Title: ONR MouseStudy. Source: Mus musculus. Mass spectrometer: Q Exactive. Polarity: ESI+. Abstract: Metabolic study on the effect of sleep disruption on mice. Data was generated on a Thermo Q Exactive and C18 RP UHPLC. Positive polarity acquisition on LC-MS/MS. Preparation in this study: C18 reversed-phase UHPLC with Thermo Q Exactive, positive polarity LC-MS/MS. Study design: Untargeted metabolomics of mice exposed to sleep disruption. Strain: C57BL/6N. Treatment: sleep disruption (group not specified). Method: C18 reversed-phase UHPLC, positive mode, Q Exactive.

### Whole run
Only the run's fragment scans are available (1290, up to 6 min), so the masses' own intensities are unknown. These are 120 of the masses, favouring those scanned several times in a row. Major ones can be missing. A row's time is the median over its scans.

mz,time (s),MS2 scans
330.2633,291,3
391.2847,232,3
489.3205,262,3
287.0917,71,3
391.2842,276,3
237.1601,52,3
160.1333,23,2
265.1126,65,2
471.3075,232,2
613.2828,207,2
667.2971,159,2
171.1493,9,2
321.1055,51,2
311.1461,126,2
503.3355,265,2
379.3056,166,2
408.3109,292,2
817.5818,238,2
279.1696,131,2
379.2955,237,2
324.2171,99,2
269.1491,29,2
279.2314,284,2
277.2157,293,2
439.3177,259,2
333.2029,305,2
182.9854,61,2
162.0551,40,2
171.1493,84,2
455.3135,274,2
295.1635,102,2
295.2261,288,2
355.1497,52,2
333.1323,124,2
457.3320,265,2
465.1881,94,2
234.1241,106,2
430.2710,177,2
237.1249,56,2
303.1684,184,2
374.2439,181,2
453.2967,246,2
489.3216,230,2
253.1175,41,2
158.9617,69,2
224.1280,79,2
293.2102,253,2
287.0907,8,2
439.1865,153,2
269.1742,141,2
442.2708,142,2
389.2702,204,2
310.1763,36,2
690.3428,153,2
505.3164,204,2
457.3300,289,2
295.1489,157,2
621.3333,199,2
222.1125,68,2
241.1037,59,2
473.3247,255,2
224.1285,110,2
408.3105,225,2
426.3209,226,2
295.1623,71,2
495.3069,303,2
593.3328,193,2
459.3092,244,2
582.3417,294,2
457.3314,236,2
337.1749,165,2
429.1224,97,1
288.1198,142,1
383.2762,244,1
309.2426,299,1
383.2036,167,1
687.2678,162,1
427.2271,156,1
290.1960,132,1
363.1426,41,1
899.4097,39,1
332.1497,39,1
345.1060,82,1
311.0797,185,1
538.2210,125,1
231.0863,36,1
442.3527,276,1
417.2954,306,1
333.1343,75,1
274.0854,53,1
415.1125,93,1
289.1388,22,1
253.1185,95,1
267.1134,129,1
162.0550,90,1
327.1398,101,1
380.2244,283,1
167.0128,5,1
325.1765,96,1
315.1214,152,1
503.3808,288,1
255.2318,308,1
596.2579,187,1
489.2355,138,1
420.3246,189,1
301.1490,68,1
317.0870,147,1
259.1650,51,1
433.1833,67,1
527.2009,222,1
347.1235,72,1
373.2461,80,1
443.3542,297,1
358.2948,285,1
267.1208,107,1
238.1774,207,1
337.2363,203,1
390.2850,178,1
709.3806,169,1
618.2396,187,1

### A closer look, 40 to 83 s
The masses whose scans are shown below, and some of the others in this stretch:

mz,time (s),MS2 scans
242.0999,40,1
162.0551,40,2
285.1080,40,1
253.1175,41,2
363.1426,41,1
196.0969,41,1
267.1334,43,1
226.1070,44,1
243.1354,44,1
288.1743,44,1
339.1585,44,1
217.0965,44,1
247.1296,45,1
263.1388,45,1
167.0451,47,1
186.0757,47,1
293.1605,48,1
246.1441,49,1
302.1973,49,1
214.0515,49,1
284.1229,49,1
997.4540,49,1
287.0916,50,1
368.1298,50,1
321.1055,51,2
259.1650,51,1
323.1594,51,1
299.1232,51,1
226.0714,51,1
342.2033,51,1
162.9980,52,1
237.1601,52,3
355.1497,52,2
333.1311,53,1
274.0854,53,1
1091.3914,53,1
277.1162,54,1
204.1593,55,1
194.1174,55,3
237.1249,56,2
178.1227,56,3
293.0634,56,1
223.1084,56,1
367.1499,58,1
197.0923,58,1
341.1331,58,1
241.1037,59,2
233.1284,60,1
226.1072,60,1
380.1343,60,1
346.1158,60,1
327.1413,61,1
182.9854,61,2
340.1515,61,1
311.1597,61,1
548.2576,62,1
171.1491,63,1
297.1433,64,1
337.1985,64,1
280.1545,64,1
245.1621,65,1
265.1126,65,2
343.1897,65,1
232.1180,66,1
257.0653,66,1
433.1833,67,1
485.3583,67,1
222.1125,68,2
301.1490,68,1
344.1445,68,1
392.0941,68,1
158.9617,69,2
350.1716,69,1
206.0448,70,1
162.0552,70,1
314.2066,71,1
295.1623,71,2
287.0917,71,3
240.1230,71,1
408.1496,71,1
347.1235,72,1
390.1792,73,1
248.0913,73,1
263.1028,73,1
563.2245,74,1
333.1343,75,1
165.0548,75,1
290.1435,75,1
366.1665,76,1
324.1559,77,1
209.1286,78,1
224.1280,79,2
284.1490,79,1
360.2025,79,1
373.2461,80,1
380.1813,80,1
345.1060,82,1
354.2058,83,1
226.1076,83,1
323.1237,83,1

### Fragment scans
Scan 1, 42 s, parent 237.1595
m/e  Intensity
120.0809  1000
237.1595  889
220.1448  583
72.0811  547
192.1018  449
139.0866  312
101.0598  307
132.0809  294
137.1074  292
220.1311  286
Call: Likely formula C13H20N2O2 ([M+H]+, ion C13H21N2O2+). Estimated probability 0.83.
Assigned peaks: m/z 237.1595 C13H21N2O2+ precursor; m/z 192.1018 C11H14NO2+ (loss of C2H7N); m/z 139.0866 C7H11N2O+ (loss of C6H10O); m/z 137.1074 C8H13N2+; m/z 132.0809 C9H10N+; m/z 120.0809 C8H10N+; m/z 101.0598 C5H9O2+; m/z 72.0811 C4H10N+
Structure candidates for C13H20N2O2 [M+H]+, most likely first: N-(4-aminobutyl)-3-(2-hydroxyphenyl)propanamide, NCCCCNC(=O)CCc1ccccc1O, p=11%; N-(4-aminobutyl)-3-(4-hydroxyphenyl)propanimidic acid, NCCCCNC(=O)CCc1ccc(O)cc1, p=9%; NCCCCNC(Cc1ccccc1)C(=O)O (in silico), p=6%; none of these, p=74%

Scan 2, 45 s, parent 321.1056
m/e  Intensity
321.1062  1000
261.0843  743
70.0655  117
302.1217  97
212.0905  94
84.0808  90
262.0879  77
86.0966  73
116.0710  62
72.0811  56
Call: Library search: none. Candidate ion formulas, none certain: C13H18N2NaO6+ 0.16. Losses from the precursor: C2H4O2 to 261.0843. Low-mass fragments fit 116.0710 C5H10NO2+, 86.0966 C5H12N+, 84.0808 C5H10N+, 72.0811 C4H10N+, 70.0655 C4H8N+. Commonly read as 70.0655 (proline immonium), though other structures fit.

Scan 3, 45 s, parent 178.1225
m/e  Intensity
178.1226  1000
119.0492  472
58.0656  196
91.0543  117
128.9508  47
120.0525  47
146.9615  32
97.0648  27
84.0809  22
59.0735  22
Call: [M]+ of C11H16NO; a weak lead is trimethyl(phenacyl)azanium, C[N+](C)(C)CC(=O)c1ccccc1 or something close to it. Estimated probability 0.51.
Assigned peaks: m/z 178.1226 C11H16NO+ precursor; m/z 119.0492 C8H7O+ (loss of C3H9N); m/z 97.0648 C6H9O+ (loss of C5H7N); m/z 91.0543 C7H7+ (loss of C4H9NO); m/z 84.0809 C5H10N+ (loss of C6H6O); m/z 58.0656 C3H8N+
Structure candidates for C11H16NO [M]+, most likely first: trimethyl(phenacyl)azanium, C[N+](C)(C)CC(=O)c1ccccc1, p=43%; none of these, p=57%

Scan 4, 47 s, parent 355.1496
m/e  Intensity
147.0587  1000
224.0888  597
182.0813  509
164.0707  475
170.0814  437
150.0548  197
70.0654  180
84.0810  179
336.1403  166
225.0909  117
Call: Tentative composition C16H23N2O7+. A better scan would help confirm this. Estimated probability 0.75.
Assigned peaks: m/z 182.0813 C9H12NO3+; m/z 170.0814 C8H12NO3+; m/z 164.0707 C9H10NO2+; m/z 150.0548 C8H8NO2+; m/z 84.0810 C5H10N+; m/z 70.0654 C4H8N+

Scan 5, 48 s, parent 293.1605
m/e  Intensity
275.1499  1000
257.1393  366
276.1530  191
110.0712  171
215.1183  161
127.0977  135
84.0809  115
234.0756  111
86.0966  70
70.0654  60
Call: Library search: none. Candidate ion formulas, none certain: C14H21N4O3+ 0.89. The first would be C14H20N4O3 as [M+H]+. If C14H21N4O3+: fragments: 275.1499 C14H19N4O2+, 257.1393 C14H17N4O+, 215.1183 C13H15N2O+, 127.0977 C5H11N4+, 110.0712 C5H8N3+, 86.0966 C5H12N+, 84.0809 C5H10N+, 70.0654 C4H8N+. Losses from the precursor: H2O to 275.1499, 2 H2O to 257.1393.

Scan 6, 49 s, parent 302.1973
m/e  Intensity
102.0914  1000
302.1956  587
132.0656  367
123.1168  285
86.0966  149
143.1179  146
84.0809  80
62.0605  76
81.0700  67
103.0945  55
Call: Tentative composition C15H28NO5+. Estimated probability 0.74.
Assigned peaks: m/z 302.1956 C15H28NO5+ precursor; m/z 132.0656 C5H10NO3+; m/z 123.1168 C9H15+; m/z 102.0914 C5H12NO+; m/z 86.0966 C5H12N+; m/z 84.0809 C5H10N+; m/z 81.0700 C6H9+; m/z 62.0605 C2H8NO+
Structure candidates for C15H27NO5 [M+H]+, most likely first: CC1(C)CC(OC(=O)CCC(=O)O)CC(C)(C)N1CCO, p=18%; CCON1C(C)(C)CC(OC(=O)CCC(=O)O)CC1(C)C, p=5%; none of these, p=77%

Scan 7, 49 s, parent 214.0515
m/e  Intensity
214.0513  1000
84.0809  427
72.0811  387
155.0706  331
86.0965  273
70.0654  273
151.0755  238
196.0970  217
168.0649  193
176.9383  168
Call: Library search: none. Formula: undetermined. Low-mass fragments fit 84.0809 C5H10N+. Commonly read as 84.0809 (lysine or pipecolate immonium), though other structures fit.

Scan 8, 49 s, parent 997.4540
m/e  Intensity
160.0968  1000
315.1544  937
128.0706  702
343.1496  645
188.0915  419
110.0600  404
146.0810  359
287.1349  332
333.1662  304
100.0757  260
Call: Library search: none. Formula: undetermined. Low-mass fragments fit 146.0810 C6H12NO3+.

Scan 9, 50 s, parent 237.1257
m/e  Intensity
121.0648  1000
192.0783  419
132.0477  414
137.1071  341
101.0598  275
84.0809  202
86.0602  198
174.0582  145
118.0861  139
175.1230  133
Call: Likely formula C12H16N2O3 ([M+H]+, ion C12H17N2O3+). Estimated probability 0.70.
Assigned peaks: m/z 192.0783 C11H12O3+•; m/z 175.1230 C11H15N2+ (loss of CH2O3); m/z 137.1071 C8H13N2+; m/z 121.0648 C8H9O+; m/z 118.0861 C5H12NO2+; m/z 101.0598 C5H9O2+; m/z 86.0602 C4H8NO+; m/z 84.0809 C5H10N+

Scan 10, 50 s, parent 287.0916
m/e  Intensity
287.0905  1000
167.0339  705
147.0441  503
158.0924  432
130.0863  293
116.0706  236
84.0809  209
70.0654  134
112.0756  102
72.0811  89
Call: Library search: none. Formula: undetermined. Low-mass fragments fit 116.0706 C5H10NO2+, 84.0809 C5H10N+, 72.0811 C4H10N+, 70.0654 C4H8N+. Commonly read as 84.0809 (lysine or pipecolate immonium), 70.0654 (proline immonium), though other structures fit.

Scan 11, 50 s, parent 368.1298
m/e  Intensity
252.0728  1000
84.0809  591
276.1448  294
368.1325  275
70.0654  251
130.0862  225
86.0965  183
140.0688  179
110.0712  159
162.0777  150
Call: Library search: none. Formula: undetermined. Low-mass fragments fit 86.0965 C5H12N+, 84.0809 C5H10N+, 70.0654 C4H8N+. Commonly read as 86.0965 (leucine or isoleucine immonium), 84.0809 (lysine or pipecolate immonium), 70.0654 (proline immonium), though other structures fit.

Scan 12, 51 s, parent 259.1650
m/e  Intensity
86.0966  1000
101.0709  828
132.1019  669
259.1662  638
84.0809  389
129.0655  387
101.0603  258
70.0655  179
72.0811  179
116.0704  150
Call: Tentative composition C12H23N2O4+. Another ion of the same compound would help confirm this. Estimated probability 0.80.
Assigned peaks: m/z 259.1662 C12H23N2O4+ precursor; m/z 132.1019 C6H14NO2+; m/z 129.0655 C5H9N2O2+; m/z 116.0704 C5H10NO2+; m/z 101.0709 C4H9N2O+; m/z 101.0603 C5H9O2+; m/z 86.0966 C5H12N+; m/z 84.0809 C5H10N+; m/z 72.0811 C4H10N+; m/z 70.0655 C4H8N+

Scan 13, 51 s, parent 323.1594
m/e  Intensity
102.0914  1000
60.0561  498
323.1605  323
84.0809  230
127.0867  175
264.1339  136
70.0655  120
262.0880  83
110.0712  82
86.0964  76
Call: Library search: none. Candidate ion formulas, none certain: C16H23N2O5+ 0.45. Low-mass fragments fit 86.0964 C5H12N+, 84.0809 C5H10N+, 70.0655 C4H8N+. Commonly read as 84.0809 (lysine or pipecolate immonium), though other structures fit.

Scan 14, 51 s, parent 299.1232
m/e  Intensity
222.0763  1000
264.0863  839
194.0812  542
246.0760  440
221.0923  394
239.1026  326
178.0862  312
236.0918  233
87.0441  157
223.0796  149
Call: Composition C13H19N2O6+; not identified further. A better scan would help confirm this. Estimated probability 0.93.
Assigned peaks: m/z 264.0863 C13H14NO5+ (loss of H2O + NH3); m/z 246.0760 C13H12NO4+ (loss of 2 H2O + NH3); m/z 239.1026 C11H15N2O4+ (loss of C2H4O2); m/z 236.0918 C12H14NO4+ (loss of CH5NO2); m/z 222.0763 C11H12NO4+ (loss of C2H7NO2); m/z 221.0923 C11H13N2O3+ (loss of C2H6O3); m/z 194.0812 C10H12NO3+; m/z 178.0862 C10H12NO2+; m/z 87.0441 C4H7O2+

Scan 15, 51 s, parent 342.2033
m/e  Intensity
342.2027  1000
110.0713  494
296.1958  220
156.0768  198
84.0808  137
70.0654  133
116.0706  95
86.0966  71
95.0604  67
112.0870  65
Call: Likely formula C16H27N3O5 ([M+H]+, ion C16H28N3O5+). A better scan would help confirm this. Estimated probability 0.79.
Assigned peaks: m/z 342.2027 C16H28N3O5+ precursor; m/z 296.1958 C15H26N3O3+ (loss of CH2O2); m/z 156.0768 C6H10N3O2+; m/z 116.0706 C5H10NO2+; m/z 112.0870 C5H10N3+; m/z 110.0713 C5H8N3+; m/z 95.0604 C5H7N2+; m/z 86.0966 C5H12N+; m/z 84.0808 C5H10N+; m/z 70.0654 C4H8N+
Structure candidates for C16H27N3O5 [M+H]+, most likely first: CCC(C)C(NC(=O)C1CC(O)CN1C(=O)C1CCCN1)C(=O)O (in silico), p=6%; CC(C)CC(NC(=O)C1CC(O)CN1C(=O)C1CCCN1)C(=O)O (in silico), p=4%; none of these, p=90%

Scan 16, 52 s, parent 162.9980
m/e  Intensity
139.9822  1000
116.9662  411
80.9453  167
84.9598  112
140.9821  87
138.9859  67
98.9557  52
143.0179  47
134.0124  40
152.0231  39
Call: Likely inorganic or metal-containing ion. Estimated probability 0.80.

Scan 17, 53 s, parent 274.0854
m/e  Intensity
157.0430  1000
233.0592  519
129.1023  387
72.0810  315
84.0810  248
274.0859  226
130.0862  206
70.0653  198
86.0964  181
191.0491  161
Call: Tentative composition C18H12NO2+. A better scan would help confirm this.

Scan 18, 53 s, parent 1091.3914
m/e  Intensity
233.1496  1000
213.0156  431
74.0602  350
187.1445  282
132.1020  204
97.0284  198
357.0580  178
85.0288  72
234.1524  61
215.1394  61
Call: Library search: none. Formula: undetermined. Low-mass fragments fit 85.0288 C4H5O2+, 74.0602 C3H8NO+.

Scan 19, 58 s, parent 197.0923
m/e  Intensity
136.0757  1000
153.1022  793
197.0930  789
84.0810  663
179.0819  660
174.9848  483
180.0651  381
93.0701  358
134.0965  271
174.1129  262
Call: Likely formula C9H12N2O3 ([M+H]+, ion C9H13N2O3+). Estimated probability 0.72.
Assigned peaks: m/z 197.0930 C9H13N2O3+ precursor; m/z 180.0651 C9H10NO3+ (loss of NH3); m/z 179.0819 C9H11N2O2+ (loss of H2O); m/z 153.1022 C8H13N2O+ (loss of CO2); m/z 136.0757 C8H10NO+ (loss of CH3NO2); m/z 93.0701 C7H9+; m/z 84.0810 C5H10N+

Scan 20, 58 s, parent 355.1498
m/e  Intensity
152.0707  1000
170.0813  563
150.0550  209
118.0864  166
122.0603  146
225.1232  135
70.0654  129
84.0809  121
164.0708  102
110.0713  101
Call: Likely formula C16H22N2O7 ([M+H]+, ion C16H23N2O7+). Estimated probability 0.81.
Assigned peaks: m/z 225.1232 C11H17N2O3+; m/z 170.0813 C8H12NO3+; m/z 164.0708 C9H10NO2+; m/z 152.0707 C8H10NO2+; m/z 150.0550 C8H8NO2+; m/z 122.0603 C7H8NO+; m/z 118.0864 C5H12NO2+; m/z 84.0809 C5H10N+; m/z 70.0654 C4H8N+

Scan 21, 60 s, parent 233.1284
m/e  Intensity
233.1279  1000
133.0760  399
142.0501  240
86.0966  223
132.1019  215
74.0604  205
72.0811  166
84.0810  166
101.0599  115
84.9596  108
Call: Likely formula C13H16N2O2 ([M+H]+, ion C13H17N2O2+). Estimated probability 0.71.
Assigned peaks: m/z 233.1279 C13H17N2O2+ precursor; m/z 133.0760 C8H9N2+; m/z 101.0599 C5H9O2+; m/z 86.0966 C5H12N+; m/z 84.0810 C5H10N+; m/z 74.0604 C3H8NO+; m/z 72.0811 C4H10N+

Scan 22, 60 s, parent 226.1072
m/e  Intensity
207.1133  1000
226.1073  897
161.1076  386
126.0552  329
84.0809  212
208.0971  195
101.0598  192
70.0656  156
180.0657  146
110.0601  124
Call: Tentative composition C11H16NO4+. Estimated probability 0.63.
Assigned peaks: m/z 226.1073 C11H16NO4+ precursor; m/z 208.0971 C11H14NO3+ (loss of H2O); m/z 180.0657 C9H10NO3+ (loss of C2H6O); m/z 126.0552 C6H8NO2+; m/z 110.0601 C6H8NO+; m/z 101.0598 C5H9O2+; m/z 84.0809 C5H10N+; m/z 70.0656 C4H8N+

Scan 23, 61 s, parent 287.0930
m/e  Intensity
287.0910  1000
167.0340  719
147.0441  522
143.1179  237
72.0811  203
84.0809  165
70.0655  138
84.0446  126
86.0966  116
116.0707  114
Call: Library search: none. Formula: undetermined. Low-mass fragments fit 86.0966 C5H12N+, 84.0809 C5H10N+, 84.0446 C4H6NO+, 72.0811 C4H10N+, 70.0655 C4H8N+. Commonly read as 86.0966 (leucine or isoleucine immonium), 84.0809 (lysine or pipecolate immonium), 84.0446 (glutamate or glutamine fragment), though other structures fit.

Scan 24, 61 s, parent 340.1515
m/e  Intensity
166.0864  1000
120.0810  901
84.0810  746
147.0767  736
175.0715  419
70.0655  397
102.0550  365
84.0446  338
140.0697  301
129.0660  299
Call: [M+H]+ of C15H21N3O6; a weak lead is Ser-Ser-Phe, NC(CO)C(=O)NC(CO)C(=O)NC(Cc1ccccc1)C(=O)O or something close to it. Estimated probability 0.58. Class: Polypeptides.
Assigned peaks: m/z 175.0715 C6H11N2O4+; m/z 166.0864 C9H12NO2+; m/z 147.0767 C5H11N2O3+; m/z 140.0697 C7H10NO2+; m/z 129.0660 C5H9N2O2+; m/z 120.0810 C8H10N+; m/z 102.0550 C4H8NO2+; m/z 84.0810 C5H10N+; m/z 84.0446 C4H6NO+; m/z 70.0655 C4H8N+

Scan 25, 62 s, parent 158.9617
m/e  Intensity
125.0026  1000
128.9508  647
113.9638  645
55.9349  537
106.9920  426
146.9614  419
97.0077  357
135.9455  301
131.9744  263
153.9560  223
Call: Likely salt cluster ion. Estimated probability 0.80.

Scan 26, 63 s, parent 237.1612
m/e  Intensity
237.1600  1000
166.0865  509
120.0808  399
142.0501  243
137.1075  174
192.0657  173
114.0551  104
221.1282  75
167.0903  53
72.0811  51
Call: Tentative composition C13H21N2O2+. Estimated probability 0.65.
Assigned peaks: m/z 237.1600 C13H21N2O2+ precursor; m/z 221.1282 C12H17N2O2+ (loss of CH4); m/z 166.0865 C9H12NO2+ (loss of C4H9N); m/z 137.1075 C8H13N2+; m/z 120.0808 C8H10N+; m/z 114.0551 C5H8NO2+; m/z 72.0811 C4H10N+

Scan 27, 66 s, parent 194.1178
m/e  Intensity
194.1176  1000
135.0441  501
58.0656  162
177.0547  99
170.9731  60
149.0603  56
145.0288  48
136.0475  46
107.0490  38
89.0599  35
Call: Likely formula C11H15NO2 ([M+H]+, ion C11H16NO2+). Estimated probability 0.80.
Assigned peaks: m/z 194.1176 C11H16NO2+ precursor; m/z 149.0603 C9H9O2+ (loss of C2H7N); m/z 135.0441 C8H7O2+ (loss of C3H9N); m/z 107.0490 C7H7O+ (loss of C4H9NO); m/z 58.0656 C3H8N+

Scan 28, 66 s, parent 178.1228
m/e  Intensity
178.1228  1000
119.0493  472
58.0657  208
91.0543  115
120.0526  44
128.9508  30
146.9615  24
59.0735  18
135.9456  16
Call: Composition C11H16NO+; not identified further. A better scan would help confirm this. Estimated probability 0.98.
Assigned peaks: m/z 178.1228 C11H16NO+ precursor; m/z 119.0493 C8H7O+ (loss of C3H9N); m/z 91.0543 C7H7+ (loss of C4H9NO); m/z 58.0657 C3H8N+
Structure candidates for C11H16NO [M]+, most likely first: (2-formylphenyl)methyl-trimethylazanium, C[N+](C)(C)Cc1ccccc1C=O, p=34%; (3-formylphenyl)methyl-trimethylazanium, C[N+](C)(C)Cc1cccc(C=O)c1, p=17%; trimethyl(phenacyl)azanium, C[N+](C)(C)CC(=O)c1ccccc1, p=7%; (4-formylphenyl)methyl-trimethylazanium, C[N+](C)(C)Cc1ccc(C=O)cc1, p=5%; none of these, p=37%

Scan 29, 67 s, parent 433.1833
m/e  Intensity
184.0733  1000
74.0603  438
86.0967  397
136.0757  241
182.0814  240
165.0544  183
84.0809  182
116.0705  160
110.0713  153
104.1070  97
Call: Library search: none. Formula: undetermined. Low-mass fragments fit 116.0705 C5H10NO2+, 104.1070 C5H14NO+, 86.0967 C5H12N+, 84.0809 C5H10N+, 74.0603 C3H8NO+. Commonly read as 84.0809 (lysine or pipecolate immonium), though other structures fit.

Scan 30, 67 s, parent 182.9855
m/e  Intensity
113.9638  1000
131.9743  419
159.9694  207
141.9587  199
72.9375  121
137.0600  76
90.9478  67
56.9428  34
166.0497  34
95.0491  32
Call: Likely inorganic or metal-containing ion. Estimated probability 0.80.

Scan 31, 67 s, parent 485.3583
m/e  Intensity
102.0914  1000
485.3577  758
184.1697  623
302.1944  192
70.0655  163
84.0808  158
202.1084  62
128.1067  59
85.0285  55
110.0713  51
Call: [M+H]+ of C26H48N2O6; best candidate, uncertain: CC1(C)CC(OC(=O)CCC(=O)OC2CC(C)(C)N(CCO)C(C)(C)C2)CC(C)(C)N1CCO. Estimated probability 0.63.
Assigned peaks: m/z 485.3577 C26H49N2O6+ precursor; m/z 302.1944 C15H28NO5+; m/z 202.1084 C9H16NO4+; m/z 184.1697 C11H22NO+; m/z 128.1067 C7H14NO+; m/z 102.0914 C5H12NO+; m/z 85.0285 C4H5O2+; m/z 84.0808 C5H10N+; m/z 70.0655 C4H8N+
Structure candidates for C26H48N2O6 [M+H]+, most likely first: CC1(C)CC(OC(=O)CCC(=O)OC2CC(C)(C)N(CCO)C(C)(C)C2)CC(C)(C)N1CCO, p=63%; CCON1C(C)(C)CC(OC(=O)CCC(=O)OC2CC(C)(C)N(OCC)C(C)(C)C2)CC1(C)C, p=5%; none of these, p=32%

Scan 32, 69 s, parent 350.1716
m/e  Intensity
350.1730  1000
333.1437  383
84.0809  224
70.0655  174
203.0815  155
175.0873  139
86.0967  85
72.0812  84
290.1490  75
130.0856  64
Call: Likely formula C17H23N3O5 ([M+H]+, ion C17H24N3O5+). Estimated probability 0.87.
Assigned peaks: m/z 350.1730 C17H24N3O5+ precursor; m/z 333.1437 C17H21N2O5+ (loss of NH3); m/z 290.1490 C15H20N3O3+ (loss of C2H4O2); m/z 203.0815 C11H11N2O2+; m/z 175.0873 C10H11N2O+; m/z 130.0856 C6H12NO2+; m/z 86.0967 C5H12N+; m/z 84.0809 C5H10N+; m/z 72.0812 C4H10N+; m/z 70.0655 C4H8N+

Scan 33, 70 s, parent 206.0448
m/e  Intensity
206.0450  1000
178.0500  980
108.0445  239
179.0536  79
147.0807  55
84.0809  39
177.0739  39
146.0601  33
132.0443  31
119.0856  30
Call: [M+H]+ of C10H7NO4, probably xanthurenic acid, O=C(O)c1cc(O)c2cccc(O)c2n1. Estimated probability 0.86.
Assigned peaks: m/z 206.0450 C10H8NO4+ precursor; m/z 178.0500 C9H8NO3+ (loss of CO); m/z 108.0445 C6H6NO+ (loss of C4H2O3)
Structure candidates for C10H7NO4 [M+H]+, most likely first: xanthurenic acid, O=C(O)c1cc(O)c2cccc(O)c2n1, p=86%; none of these, p=14%

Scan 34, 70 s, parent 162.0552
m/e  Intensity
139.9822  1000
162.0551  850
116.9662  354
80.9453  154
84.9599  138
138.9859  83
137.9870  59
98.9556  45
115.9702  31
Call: Likely magnesium adduct ion: MgC3H12N3OS+. Estimated probability 0.56.

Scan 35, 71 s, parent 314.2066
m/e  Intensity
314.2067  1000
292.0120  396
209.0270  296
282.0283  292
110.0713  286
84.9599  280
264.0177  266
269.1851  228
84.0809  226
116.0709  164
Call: Composition C15H28N3O4+; not identified further. A better scan would help confirm this.

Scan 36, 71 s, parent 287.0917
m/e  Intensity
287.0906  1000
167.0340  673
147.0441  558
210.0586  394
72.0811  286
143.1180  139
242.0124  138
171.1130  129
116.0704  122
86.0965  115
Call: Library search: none. Formula: undetermined. Low-mass fragments fit 116.0704 C5H10NO2+, 86.0965 C5H12N+, 72.0811 C4H10N+. Commonly read as 86.0965 (leucine or isoleucine immonium), though other structures fit.

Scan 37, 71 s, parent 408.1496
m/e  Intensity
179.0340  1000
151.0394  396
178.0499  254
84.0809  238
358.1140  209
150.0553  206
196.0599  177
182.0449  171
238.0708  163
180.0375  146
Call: Likely formula C16H25NO11 ([M+H]+, ion C16H26NO11+). Estimated probability 0.89. Class: Organooxygen compounds.
Assigned peaks: m/z 358.1140 C15H20NO9+; m/z 196.0599 C9H10NO4+; m/z 182.0449 C8H8NO4+; m/z 179.0340 C9H7O4+; m/z 178.0499 C9H8NO3+; m/z 151.0394 C8H7O3+; m/z 150.0553 C8H8NO2+; m/z 84.0809 C5H10N+
Structure candidates for C16H25NO11 [M+H]+, most likely first: COC1(C(=O)O)CC(O)C(NC(C)=O)C(C(OC(C)=O)C(O)COC(C)=O)O1 (in silico), p=8%; COC1(C(=O)O)CC(OC(C)=O)C(NC(C)=O)C(C(O)C(O)COC(C)=O)O1, p=4%; none of these, p=88%

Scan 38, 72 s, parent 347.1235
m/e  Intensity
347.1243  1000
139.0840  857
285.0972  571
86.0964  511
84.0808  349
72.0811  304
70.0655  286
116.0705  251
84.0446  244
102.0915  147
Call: Tentative composition C17H19N2O6+. The call may need more than this one scan. Estimated probability 0.55.
Assigned peaks: m/z 347.1243 C17H19N2O6+ precursor; m/z 116.0705 C5H10NO2+; m/z 102.0915 C5H12NO+; m/z 86.0964 C5H12N+; m/z 84.0808 C5H10N+; m/z 84.0446 C4H6NO+; m/z 72.0811 C4H10N+; m/z 70.0655 C4H8N+
Structure candidates for C17H18N2O6 [M+H]+, most likely first: O=C(O)c1cc2c([nH]c3ccccc32)c(C(O)CC(O)C(O)CO)n1 (in silico), p=10%; none of these, p=90%

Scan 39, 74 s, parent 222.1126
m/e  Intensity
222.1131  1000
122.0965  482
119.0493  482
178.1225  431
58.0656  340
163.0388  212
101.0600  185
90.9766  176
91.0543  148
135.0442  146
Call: Composition C12H16NO3+; not identified further. A better scan would help confirm this. Estimated probability 0.97.
Assigned peaks: m/z 222.1131 C12H16NO3+ precursor; m/z 178.1225 C11H16NO+ (loss of CO2); m/z 163.0388 C9H7O3+ (loss of C3H9N); m/z 135.0442 C8H7O2+ (loss of C4H9NO); m/z 122.0965 C8H12N+; m/z 119.0493 C8H7O+; m/z 101.0600 C5H9O2+; m/z 91.0543 C7H7+; m/z 58.0656 C3H8N+

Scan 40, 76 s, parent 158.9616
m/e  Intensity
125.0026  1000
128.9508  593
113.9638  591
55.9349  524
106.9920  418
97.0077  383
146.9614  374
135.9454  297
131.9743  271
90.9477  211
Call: Likely salt cluster ion. Estimated probability 0.80.

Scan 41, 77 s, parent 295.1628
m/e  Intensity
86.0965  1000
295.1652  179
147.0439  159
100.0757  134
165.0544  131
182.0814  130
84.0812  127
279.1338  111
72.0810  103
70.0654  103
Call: Likely H-Leu-Tyr-OH, CC(C)CC(N)C(=O)NC(Cc1ccc(O)cc1)C(=O)O or a close isomer (C15H22N2O4, [M+H]+). Estimated probability 0.79. Class: Carboxylic acids and derivatives.
Assigned peaks: m/z 295.1652 C15H23N2O4+ precursor; m/z 279.1338 C14H19N2O4+ (loss of CH4); m/z 182.0814 C9H12NO3+; m/z 165.0544 C9H9O3+; m/z 147.0439 C9H7O2+; m/z 100.0757 C5H10NO+; m/z 86.0965 C5H12N+; m/z 84.0812 C5H10N+; m/z 72.0810 C4H10N+; m/z 70.0654 C4H8N+
Structure candidates for C15H22N2O4 [M+H]+, most likely first: H-Leu-Tyr-OH, CC(C)CC(N)C(=O)NC(Cc1ccc(O)cc1)C(=O)O, p=31%; Ile-Tyr, CCC(C)C(N)C(=O)NC(Cc1ccc(O)cc1)C(=O)O, p=9%; none of these, p=60%

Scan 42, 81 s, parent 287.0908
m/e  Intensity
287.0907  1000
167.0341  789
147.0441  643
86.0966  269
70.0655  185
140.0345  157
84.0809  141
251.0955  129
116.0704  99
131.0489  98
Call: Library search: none. Formula: undetermined. Low-mass fragments fit 140.0345 C6H6NO3+, 116.0704 C5H10NO2+, 86.0966 C5H12N+, 84.0809 C5H10N+, 70.0655 C4H8N+. Commonly read as 86.0966 (leucine or isoleucine immonium), 84.0809 (lysine or pipecolate immonium), 70.0655 (proline immonium), though other structures fit.

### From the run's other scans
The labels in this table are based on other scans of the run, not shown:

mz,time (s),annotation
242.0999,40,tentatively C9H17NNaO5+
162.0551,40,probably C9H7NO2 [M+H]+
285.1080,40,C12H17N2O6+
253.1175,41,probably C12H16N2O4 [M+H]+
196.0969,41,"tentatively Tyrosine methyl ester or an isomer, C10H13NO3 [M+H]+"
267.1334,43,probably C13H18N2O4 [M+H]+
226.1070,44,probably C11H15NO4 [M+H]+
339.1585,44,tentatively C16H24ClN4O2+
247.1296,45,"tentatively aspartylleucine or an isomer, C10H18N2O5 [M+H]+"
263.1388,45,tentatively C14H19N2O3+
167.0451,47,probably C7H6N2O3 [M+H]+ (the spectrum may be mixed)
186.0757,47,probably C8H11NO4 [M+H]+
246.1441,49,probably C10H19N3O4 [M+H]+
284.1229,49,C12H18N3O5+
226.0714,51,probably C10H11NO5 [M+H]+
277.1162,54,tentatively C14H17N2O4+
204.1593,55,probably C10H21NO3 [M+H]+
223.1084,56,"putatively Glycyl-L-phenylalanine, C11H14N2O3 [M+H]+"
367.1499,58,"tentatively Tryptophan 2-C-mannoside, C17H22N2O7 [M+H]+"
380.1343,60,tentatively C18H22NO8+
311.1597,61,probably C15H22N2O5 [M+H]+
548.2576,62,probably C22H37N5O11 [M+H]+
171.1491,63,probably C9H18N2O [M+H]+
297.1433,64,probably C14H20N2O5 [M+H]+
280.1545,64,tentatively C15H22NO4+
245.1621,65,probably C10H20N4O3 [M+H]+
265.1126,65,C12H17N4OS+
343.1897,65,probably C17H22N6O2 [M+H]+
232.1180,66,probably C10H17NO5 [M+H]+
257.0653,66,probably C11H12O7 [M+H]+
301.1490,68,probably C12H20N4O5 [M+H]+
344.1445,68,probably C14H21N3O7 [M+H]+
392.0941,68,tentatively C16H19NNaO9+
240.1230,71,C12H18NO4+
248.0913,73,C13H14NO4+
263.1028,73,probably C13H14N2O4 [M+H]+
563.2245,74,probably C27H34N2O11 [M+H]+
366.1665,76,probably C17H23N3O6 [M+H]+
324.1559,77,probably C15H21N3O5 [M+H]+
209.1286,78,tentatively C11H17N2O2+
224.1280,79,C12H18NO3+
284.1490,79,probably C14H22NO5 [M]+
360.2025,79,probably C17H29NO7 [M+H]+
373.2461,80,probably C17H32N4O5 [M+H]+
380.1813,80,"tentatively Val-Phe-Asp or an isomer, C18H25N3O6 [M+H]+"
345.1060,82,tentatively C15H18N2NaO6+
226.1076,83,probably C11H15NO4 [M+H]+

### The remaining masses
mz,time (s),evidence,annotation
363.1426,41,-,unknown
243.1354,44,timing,probably [M+NH4]+ of the molecule that gives 226.1070 (C11H15NO4)
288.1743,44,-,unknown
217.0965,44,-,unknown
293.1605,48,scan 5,unknown
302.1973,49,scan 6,tentatively C15H28NO5+
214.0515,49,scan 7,unknown
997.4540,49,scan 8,unknown
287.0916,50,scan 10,unknown
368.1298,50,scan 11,unknown
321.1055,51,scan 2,unknown
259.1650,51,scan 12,tentatively C12H23N2O4+
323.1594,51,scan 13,unknown
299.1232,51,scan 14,probably C13H19N2O6+
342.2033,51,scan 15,probably C16H27N3O5 [M+H]+
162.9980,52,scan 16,probably an inorganic or metal-containing ion
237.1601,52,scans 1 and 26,probably C13H20N2O2 [M+H]+
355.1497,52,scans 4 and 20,probably C16H22N2O7 [M+H]+
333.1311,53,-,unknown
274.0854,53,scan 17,tentatively C18H12NO2+
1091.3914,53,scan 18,unknown
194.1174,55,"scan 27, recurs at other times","probably C11H15NO2 [M+H]+ (perhaps background, or a peak's tail)"
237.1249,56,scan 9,probably C12H16N2O3 [M+H]+
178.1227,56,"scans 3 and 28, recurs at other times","tentatively trimethyl(phenacyl)azanium or an isomer, C11H16NO [M]+ (perhaps background, or a peak's tail)"
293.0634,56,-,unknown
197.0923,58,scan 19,probably C9H12N2O3 [M+H]+
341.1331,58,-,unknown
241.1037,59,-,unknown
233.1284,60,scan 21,probably C13H16N2O2 [M+H]+
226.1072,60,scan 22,tentatively C11H16NO4+
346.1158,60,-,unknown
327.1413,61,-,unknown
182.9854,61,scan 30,probably an inorganic or metal-containing ion
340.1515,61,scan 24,"tentatively Ser-Ser-Phe or an isomer, C15H21N3O6 [M+H]+"
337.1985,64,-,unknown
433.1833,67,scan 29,unknown
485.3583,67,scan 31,"tentatively CC1(C)CC(OC(=O)CCC(=O)OC2CC(C)(C)N(CCO)C(C)(C)C2)CC(C)(C)N1CCO, C26H48N2O6 [M+H]+, usually a lab contaminant"
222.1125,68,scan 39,probably C12H16NO3+
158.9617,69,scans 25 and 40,probably a salt cluster ion
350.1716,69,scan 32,probably C17H23N3O5 [M+H]+
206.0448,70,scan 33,"likely xanthurenic acid, C10H7NO4 [M+H]+"
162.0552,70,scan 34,probably a magnesium adduct ion
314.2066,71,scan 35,probably C15H28N3O4+
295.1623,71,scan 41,"likely H-Leu-Tyr-OH or an isomer, C15H22N2O4 [M+H]+"
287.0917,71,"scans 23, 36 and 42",unknown
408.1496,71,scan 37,probably C16H25NO11 [M+H]+
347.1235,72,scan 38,tentatively C17H19N2O6+
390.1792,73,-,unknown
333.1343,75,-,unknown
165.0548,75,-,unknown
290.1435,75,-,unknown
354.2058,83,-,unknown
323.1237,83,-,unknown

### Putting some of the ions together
- At 44 s, 2 masses probably come from one molecule, C11H15NO4: 226.1070 [M+H]+ and 243.1354 [M+NH4]+.